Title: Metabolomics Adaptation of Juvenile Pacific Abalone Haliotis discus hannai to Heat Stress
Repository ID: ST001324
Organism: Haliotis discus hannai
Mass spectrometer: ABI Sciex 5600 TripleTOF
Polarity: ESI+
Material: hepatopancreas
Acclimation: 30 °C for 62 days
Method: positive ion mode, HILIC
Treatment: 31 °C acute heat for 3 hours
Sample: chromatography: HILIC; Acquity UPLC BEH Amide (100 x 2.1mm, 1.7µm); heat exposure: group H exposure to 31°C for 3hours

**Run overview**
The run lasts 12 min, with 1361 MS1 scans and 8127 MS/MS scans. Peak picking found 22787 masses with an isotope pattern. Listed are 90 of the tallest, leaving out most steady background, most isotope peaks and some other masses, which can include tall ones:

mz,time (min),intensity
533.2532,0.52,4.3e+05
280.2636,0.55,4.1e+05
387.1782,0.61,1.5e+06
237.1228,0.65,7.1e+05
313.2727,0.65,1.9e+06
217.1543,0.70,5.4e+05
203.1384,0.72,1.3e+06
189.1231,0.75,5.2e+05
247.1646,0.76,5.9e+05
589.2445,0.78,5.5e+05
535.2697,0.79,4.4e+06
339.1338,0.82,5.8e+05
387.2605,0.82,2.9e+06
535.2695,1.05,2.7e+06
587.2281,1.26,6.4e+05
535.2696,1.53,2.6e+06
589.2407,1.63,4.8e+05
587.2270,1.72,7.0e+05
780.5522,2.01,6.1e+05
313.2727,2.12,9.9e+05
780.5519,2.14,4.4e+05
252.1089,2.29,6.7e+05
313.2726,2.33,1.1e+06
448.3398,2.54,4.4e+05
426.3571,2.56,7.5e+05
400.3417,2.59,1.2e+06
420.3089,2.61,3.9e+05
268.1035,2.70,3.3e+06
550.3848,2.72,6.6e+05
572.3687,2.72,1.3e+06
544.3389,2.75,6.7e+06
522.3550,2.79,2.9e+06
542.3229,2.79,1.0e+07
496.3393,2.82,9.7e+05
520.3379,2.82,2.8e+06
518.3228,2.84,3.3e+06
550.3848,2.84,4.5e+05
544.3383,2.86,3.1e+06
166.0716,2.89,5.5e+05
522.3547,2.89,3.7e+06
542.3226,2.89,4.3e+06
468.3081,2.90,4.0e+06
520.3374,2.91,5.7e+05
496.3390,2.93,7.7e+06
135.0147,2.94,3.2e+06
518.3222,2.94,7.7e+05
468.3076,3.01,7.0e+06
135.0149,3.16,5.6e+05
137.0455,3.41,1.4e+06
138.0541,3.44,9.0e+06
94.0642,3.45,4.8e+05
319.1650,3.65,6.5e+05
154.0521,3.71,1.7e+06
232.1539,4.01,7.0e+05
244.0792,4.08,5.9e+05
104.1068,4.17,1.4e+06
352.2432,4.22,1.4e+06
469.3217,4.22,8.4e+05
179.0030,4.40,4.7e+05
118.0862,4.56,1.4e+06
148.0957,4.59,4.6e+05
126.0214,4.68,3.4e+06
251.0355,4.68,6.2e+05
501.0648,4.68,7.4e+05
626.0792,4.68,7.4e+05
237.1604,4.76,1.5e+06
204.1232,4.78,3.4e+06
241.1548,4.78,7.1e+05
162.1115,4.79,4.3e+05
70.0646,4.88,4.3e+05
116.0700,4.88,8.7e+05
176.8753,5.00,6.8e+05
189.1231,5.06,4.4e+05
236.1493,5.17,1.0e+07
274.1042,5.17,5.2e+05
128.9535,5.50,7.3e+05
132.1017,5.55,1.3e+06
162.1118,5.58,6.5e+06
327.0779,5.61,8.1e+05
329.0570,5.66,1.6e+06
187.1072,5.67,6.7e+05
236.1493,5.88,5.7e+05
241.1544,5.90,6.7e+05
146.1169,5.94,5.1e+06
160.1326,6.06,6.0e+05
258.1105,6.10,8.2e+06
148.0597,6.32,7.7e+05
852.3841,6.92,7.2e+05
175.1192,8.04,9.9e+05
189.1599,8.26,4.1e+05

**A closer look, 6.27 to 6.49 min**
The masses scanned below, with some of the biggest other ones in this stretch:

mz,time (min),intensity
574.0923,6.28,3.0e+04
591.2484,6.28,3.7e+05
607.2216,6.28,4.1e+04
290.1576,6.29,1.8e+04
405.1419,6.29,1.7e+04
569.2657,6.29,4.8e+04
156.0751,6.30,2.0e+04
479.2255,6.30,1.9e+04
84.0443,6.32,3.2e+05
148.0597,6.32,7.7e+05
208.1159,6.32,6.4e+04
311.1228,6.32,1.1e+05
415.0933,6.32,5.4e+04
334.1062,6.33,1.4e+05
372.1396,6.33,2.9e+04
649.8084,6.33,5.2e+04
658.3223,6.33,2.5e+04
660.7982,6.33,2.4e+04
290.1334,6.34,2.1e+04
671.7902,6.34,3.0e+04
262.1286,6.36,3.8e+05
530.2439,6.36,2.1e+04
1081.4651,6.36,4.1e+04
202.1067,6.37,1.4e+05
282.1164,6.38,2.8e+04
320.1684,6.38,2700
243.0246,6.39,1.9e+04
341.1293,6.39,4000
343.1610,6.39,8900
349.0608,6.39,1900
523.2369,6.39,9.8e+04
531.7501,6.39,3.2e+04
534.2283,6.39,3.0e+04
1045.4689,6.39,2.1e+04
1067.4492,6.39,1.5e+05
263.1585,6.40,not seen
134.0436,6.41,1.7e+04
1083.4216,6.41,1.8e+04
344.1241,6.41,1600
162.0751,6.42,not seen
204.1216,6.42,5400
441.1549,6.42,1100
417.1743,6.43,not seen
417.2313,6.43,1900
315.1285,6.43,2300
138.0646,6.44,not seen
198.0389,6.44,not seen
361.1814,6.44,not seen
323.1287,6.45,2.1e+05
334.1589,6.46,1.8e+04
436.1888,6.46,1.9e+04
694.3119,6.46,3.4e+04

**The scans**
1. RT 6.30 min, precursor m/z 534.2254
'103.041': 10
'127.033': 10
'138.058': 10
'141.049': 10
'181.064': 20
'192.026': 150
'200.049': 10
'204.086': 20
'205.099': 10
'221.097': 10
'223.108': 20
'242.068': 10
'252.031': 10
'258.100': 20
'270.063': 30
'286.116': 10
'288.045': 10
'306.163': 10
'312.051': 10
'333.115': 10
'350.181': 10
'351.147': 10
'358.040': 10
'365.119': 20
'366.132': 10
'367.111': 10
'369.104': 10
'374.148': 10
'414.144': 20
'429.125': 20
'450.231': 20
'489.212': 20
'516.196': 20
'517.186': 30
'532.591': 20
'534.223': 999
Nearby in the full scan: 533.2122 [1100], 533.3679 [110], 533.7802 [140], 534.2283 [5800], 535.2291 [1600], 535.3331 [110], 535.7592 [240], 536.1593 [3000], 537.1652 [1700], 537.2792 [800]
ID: Reads as multiply charged ion. This ion alone may not settle the call.

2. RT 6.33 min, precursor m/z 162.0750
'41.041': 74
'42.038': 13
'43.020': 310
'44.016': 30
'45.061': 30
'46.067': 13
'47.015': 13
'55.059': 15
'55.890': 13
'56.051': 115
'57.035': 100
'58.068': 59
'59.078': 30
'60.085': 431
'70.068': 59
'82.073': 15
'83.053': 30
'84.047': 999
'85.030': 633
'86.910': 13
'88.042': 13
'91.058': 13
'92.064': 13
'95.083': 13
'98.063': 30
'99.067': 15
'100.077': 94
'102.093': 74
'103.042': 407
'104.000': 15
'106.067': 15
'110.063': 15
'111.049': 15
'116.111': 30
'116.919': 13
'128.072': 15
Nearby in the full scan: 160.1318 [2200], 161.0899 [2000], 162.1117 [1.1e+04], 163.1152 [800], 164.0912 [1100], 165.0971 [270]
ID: Unknown.

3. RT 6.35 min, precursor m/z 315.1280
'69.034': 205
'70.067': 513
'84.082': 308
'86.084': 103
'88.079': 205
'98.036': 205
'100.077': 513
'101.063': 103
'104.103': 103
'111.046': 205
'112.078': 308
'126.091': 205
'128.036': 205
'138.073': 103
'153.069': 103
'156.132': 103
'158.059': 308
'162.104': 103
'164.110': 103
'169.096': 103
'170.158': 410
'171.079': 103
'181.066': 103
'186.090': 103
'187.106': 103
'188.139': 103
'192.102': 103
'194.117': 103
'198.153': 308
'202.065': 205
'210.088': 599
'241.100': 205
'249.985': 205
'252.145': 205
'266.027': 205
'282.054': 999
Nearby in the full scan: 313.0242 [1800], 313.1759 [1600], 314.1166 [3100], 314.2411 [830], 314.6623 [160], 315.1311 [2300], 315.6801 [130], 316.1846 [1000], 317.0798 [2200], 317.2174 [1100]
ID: Mass differences fit C5H7NO3 to 186.090. Small ions: 84.082 C5H10N+, 70.067 C4H8N+.

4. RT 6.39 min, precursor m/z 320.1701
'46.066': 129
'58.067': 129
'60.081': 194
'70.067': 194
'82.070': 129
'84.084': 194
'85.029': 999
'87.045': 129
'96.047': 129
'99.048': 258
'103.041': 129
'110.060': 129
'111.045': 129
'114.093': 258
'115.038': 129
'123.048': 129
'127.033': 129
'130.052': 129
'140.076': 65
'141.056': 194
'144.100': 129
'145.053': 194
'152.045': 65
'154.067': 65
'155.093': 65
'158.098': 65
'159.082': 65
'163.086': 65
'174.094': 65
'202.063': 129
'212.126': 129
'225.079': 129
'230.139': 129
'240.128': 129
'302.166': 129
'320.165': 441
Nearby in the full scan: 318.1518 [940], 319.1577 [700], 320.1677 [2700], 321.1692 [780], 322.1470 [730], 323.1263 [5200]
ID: Small ions: 158.098 C11H12N+, 114.093 C6H12NO+, 87.045 C4H7O2+, 70.067 C4H8N+, 60.081 C3H10N+, 58.067 C3H8N+, 46.066 C2H8N+.

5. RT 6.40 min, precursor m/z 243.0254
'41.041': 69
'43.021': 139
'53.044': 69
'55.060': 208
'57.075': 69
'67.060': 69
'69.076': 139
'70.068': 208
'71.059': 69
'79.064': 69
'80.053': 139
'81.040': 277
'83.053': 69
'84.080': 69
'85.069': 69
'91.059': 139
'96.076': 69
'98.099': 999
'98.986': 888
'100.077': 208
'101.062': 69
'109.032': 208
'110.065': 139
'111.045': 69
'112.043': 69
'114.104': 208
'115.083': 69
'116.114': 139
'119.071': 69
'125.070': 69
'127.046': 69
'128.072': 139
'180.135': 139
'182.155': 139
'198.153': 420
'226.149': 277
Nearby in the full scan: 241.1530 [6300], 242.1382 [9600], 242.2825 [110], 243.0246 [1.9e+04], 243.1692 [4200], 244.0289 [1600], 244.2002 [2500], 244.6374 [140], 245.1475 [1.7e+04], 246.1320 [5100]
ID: Best ion formula, uncertain: C6H12O8P+. Some main peaks are unassigned, so the spectrum may be mixed.

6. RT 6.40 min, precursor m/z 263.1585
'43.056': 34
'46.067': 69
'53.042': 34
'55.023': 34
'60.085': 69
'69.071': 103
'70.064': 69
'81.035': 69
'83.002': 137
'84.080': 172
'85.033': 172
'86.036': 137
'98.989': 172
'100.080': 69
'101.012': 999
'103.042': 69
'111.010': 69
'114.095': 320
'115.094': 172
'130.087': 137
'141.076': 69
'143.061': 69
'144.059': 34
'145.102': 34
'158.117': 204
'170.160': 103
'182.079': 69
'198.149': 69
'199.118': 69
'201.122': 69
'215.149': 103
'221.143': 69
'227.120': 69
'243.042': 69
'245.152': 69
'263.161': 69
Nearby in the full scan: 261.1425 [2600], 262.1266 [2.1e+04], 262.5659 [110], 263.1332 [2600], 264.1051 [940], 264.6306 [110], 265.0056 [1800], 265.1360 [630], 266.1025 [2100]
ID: Small ions: 84.080 C5H10N+, 70.064 C4H8N+, 69.071 C5H9+.

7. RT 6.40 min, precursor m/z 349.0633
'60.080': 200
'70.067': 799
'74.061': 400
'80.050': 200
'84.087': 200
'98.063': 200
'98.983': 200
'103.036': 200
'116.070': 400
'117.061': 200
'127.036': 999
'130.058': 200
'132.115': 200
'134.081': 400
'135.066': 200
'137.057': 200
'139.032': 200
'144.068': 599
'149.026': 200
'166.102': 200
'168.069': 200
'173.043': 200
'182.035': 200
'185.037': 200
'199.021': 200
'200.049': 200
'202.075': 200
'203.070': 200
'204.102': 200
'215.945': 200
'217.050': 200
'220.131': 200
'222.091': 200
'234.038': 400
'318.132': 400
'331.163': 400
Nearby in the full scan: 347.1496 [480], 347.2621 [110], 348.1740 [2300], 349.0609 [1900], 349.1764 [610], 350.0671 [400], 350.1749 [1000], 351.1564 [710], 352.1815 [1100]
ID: Small ions: 134.081 C5H12NO3+, 132.115 C5H14N3O+, 80.050 C5H6N+, 74.061 C3H8NO+, 70.067 C4H8N+, 60.080 C3H10N+.

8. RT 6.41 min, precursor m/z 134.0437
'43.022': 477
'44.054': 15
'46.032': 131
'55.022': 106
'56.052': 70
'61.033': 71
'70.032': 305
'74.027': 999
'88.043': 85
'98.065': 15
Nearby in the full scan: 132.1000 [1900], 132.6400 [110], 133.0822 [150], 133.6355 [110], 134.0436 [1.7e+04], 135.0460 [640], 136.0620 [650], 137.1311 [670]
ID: Best ion formula, uncertain: C4H8NO4+. This spectrum alone may not be enough to confirm it. Some main peaks are unassigned, so the spectrum may be mixed.

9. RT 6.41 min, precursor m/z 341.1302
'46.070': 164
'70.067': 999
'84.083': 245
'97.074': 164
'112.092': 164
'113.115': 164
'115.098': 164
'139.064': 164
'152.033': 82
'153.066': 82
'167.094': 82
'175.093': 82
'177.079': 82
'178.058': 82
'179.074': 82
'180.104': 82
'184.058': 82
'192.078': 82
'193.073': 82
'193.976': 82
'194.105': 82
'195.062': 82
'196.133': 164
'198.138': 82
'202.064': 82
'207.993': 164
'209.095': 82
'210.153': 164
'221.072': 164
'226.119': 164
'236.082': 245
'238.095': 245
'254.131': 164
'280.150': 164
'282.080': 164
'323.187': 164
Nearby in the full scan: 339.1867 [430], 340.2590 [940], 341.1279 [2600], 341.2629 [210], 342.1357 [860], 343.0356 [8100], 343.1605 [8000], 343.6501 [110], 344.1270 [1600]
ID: Small ions: 84.083 C5H10N+, 70.067 C4H8N+.

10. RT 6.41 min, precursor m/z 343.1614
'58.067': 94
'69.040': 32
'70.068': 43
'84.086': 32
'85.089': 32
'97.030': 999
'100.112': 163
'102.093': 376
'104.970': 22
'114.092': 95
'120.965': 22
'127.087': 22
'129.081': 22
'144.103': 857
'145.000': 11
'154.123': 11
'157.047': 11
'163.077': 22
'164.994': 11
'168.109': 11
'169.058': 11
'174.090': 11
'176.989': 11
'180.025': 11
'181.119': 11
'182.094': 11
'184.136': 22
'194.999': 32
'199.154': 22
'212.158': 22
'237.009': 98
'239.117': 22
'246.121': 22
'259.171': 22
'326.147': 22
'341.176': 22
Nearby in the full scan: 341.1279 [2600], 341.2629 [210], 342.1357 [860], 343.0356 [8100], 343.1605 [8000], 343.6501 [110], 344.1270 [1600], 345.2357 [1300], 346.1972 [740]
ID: Small ions: 100.112 C6H14N+, 58.067 C3H8N+. The spectrum may be mixed.

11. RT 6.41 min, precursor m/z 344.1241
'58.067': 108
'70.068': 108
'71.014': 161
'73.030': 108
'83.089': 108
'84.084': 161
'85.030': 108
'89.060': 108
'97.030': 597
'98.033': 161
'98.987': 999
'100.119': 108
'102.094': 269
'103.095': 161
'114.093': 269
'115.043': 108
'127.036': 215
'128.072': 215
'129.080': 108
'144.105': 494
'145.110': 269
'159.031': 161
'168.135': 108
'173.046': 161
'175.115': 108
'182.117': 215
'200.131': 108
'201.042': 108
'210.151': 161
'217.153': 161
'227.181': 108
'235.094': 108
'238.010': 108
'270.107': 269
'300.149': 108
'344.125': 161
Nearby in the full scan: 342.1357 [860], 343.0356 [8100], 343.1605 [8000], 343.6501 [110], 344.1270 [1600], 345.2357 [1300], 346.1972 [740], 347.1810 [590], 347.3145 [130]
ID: Small ions: 114.093 C6H12NO+, 89.060 C4H9O2+, 85.030 C4H5O2+, 73.030 C3H5O2+, 71.014 C3H3O2+, 58.067 C3H8N+.

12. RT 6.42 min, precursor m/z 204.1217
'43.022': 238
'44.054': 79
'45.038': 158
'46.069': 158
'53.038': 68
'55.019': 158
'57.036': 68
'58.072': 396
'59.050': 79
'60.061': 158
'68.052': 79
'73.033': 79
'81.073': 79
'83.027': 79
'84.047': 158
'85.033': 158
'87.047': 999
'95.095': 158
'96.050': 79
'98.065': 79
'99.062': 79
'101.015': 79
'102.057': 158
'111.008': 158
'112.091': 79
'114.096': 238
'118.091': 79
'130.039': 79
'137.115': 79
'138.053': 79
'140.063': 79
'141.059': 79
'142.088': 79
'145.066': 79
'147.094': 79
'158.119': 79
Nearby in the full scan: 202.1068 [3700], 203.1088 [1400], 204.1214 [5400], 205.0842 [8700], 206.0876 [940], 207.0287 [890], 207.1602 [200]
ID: Best ion formula, uncertain: C9H18NO4+. Some main peaks are unassigned, so the spectrum may be mixed.

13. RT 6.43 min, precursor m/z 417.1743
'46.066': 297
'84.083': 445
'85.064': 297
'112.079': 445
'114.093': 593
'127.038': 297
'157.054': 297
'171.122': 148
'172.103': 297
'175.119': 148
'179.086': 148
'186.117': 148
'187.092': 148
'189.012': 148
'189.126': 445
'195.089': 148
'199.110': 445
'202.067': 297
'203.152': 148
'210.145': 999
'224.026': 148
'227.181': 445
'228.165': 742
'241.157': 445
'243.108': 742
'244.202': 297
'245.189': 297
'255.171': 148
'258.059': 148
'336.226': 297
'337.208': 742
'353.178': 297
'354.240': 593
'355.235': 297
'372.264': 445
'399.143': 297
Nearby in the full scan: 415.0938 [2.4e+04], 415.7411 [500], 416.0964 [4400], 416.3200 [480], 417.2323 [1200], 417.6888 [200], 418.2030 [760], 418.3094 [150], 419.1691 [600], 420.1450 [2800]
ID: Small ions: 114.093 C6H12NO+, 84.083 C5H10N+, 46.066 C2H8N+. Tentative formulas, best first: C20H25N4O6+ 0.08.

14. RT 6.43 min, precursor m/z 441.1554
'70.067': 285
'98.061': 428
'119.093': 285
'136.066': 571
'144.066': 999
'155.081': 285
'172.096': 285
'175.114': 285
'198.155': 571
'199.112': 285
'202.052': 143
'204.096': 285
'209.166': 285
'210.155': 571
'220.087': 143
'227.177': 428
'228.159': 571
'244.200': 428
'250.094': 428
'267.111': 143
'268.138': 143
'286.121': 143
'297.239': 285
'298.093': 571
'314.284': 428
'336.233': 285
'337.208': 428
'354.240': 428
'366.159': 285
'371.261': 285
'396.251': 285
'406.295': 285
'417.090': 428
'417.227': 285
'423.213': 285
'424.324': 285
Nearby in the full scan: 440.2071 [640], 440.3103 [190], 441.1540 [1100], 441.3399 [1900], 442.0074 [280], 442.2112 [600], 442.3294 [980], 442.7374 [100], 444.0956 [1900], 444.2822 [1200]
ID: Small ions: 70.067 C4H8N+. The spectrum may be mixed.

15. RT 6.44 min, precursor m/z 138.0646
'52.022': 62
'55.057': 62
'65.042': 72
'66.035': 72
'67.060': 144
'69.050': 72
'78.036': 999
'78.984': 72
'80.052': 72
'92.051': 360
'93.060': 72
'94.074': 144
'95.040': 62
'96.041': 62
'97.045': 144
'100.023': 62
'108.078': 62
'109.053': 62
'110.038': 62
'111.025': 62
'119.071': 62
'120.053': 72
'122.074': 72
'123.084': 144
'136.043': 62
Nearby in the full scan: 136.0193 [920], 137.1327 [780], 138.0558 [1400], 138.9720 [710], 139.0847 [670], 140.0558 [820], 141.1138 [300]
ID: Not annotated.

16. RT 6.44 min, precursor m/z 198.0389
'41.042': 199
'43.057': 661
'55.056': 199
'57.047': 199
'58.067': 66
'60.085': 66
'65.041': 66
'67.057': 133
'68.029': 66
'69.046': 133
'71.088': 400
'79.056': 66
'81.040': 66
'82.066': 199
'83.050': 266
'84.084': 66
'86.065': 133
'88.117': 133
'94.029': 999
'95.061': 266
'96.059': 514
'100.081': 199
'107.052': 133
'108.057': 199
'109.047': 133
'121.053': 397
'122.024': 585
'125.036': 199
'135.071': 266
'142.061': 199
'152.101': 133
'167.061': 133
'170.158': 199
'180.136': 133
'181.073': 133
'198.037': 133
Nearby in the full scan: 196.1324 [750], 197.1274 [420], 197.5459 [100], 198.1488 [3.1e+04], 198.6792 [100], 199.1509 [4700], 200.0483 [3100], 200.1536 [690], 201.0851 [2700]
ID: Best ion formula, uncertain: C8H8NO5+. Some main peaks are unassigned, so the spectrum may be mixed.

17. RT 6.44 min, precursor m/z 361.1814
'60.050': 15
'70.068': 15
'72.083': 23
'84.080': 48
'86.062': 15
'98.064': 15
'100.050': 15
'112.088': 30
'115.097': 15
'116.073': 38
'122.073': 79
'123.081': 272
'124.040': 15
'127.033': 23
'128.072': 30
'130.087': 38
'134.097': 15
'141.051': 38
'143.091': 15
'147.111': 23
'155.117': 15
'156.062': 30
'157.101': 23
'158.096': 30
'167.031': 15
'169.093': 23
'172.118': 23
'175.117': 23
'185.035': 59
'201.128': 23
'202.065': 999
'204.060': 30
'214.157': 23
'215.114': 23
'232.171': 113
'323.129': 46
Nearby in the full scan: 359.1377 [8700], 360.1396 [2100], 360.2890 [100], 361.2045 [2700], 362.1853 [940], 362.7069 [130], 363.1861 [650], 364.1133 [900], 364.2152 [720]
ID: Best ion formula, uncertain: C13H25N6O6+. This spectrum alone may not be enough to confirm it.
Peak assignments: 123.081: C8H11O+ | 122.073: C6H8N3+ | 84.080: C5H10N+

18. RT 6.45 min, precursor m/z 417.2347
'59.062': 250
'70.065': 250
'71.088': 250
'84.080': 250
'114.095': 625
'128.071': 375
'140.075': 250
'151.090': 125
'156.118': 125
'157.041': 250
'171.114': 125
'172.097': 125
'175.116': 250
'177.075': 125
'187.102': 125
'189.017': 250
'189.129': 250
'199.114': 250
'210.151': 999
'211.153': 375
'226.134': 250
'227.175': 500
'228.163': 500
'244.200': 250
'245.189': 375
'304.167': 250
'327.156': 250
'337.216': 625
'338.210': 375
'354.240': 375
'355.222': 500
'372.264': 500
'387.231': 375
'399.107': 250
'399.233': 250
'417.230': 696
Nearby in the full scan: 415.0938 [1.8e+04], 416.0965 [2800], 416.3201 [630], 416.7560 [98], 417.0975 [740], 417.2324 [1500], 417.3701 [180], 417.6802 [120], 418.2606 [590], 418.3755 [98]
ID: Mass differences fit CH2O to 387.231. Small ions: 84.080 C5H10N+, 70.065 C4H8N+, 59.062 C2H7N2+.

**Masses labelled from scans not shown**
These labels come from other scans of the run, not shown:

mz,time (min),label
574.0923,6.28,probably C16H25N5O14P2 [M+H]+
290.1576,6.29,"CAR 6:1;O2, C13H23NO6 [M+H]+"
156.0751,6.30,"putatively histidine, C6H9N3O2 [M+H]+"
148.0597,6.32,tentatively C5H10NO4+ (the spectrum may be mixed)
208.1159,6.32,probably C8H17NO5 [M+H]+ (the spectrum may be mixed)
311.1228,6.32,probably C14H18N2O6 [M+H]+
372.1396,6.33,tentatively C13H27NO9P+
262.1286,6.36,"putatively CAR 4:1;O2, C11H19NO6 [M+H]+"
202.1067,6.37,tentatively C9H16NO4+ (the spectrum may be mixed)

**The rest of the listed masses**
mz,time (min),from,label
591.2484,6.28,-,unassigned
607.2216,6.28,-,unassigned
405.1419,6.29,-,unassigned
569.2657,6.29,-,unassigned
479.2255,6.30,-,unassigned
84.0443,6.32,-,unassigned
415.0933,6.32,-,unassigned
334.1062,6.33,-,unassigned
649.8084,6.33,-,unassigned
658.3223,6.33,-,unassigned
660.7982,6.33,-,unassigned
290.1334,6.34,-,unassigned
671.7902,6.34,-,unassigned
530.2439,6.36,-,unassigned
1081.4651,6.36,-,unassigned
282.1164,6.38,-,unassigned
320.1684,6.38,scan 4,unassigned
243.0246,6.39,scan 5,tentatively C6H12O8P+ (the spectrum may be mixed)
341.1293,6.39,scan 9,unassigned
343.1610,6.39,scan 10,unassigned
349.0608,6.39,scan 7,unassigned
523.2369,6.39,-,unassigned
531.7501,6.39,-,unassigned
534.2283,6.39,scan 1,probably a multiply charged ion
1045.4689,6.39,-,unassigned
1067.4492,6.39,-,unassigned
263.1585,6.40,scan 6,unassigned
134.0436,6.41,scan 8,tentatively C4H8NO4+ (the spectrum may be mixed)
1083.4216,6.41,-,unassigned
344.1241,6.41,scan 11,unassigned
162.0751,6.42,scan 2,unassigned
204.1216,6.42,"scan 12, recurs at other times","tentatively C9H18NO4+ (the spectrum may be mixed) (perhaps background, or a peak's tail)"
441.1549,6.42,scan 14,unassigned
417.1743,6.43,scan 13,unassigned
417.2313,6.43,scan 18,unassigned
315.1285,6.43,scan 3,unassigned
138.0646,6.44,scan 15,unassigned
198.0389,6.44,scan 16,"tentatively C8H8NO5+ (the spectrum may be mixed) (not in the survey scan, so doubtful)"
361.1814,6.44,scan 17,"tentatively C13H25N6O6+ (not in the survey scan, so doubtful)"
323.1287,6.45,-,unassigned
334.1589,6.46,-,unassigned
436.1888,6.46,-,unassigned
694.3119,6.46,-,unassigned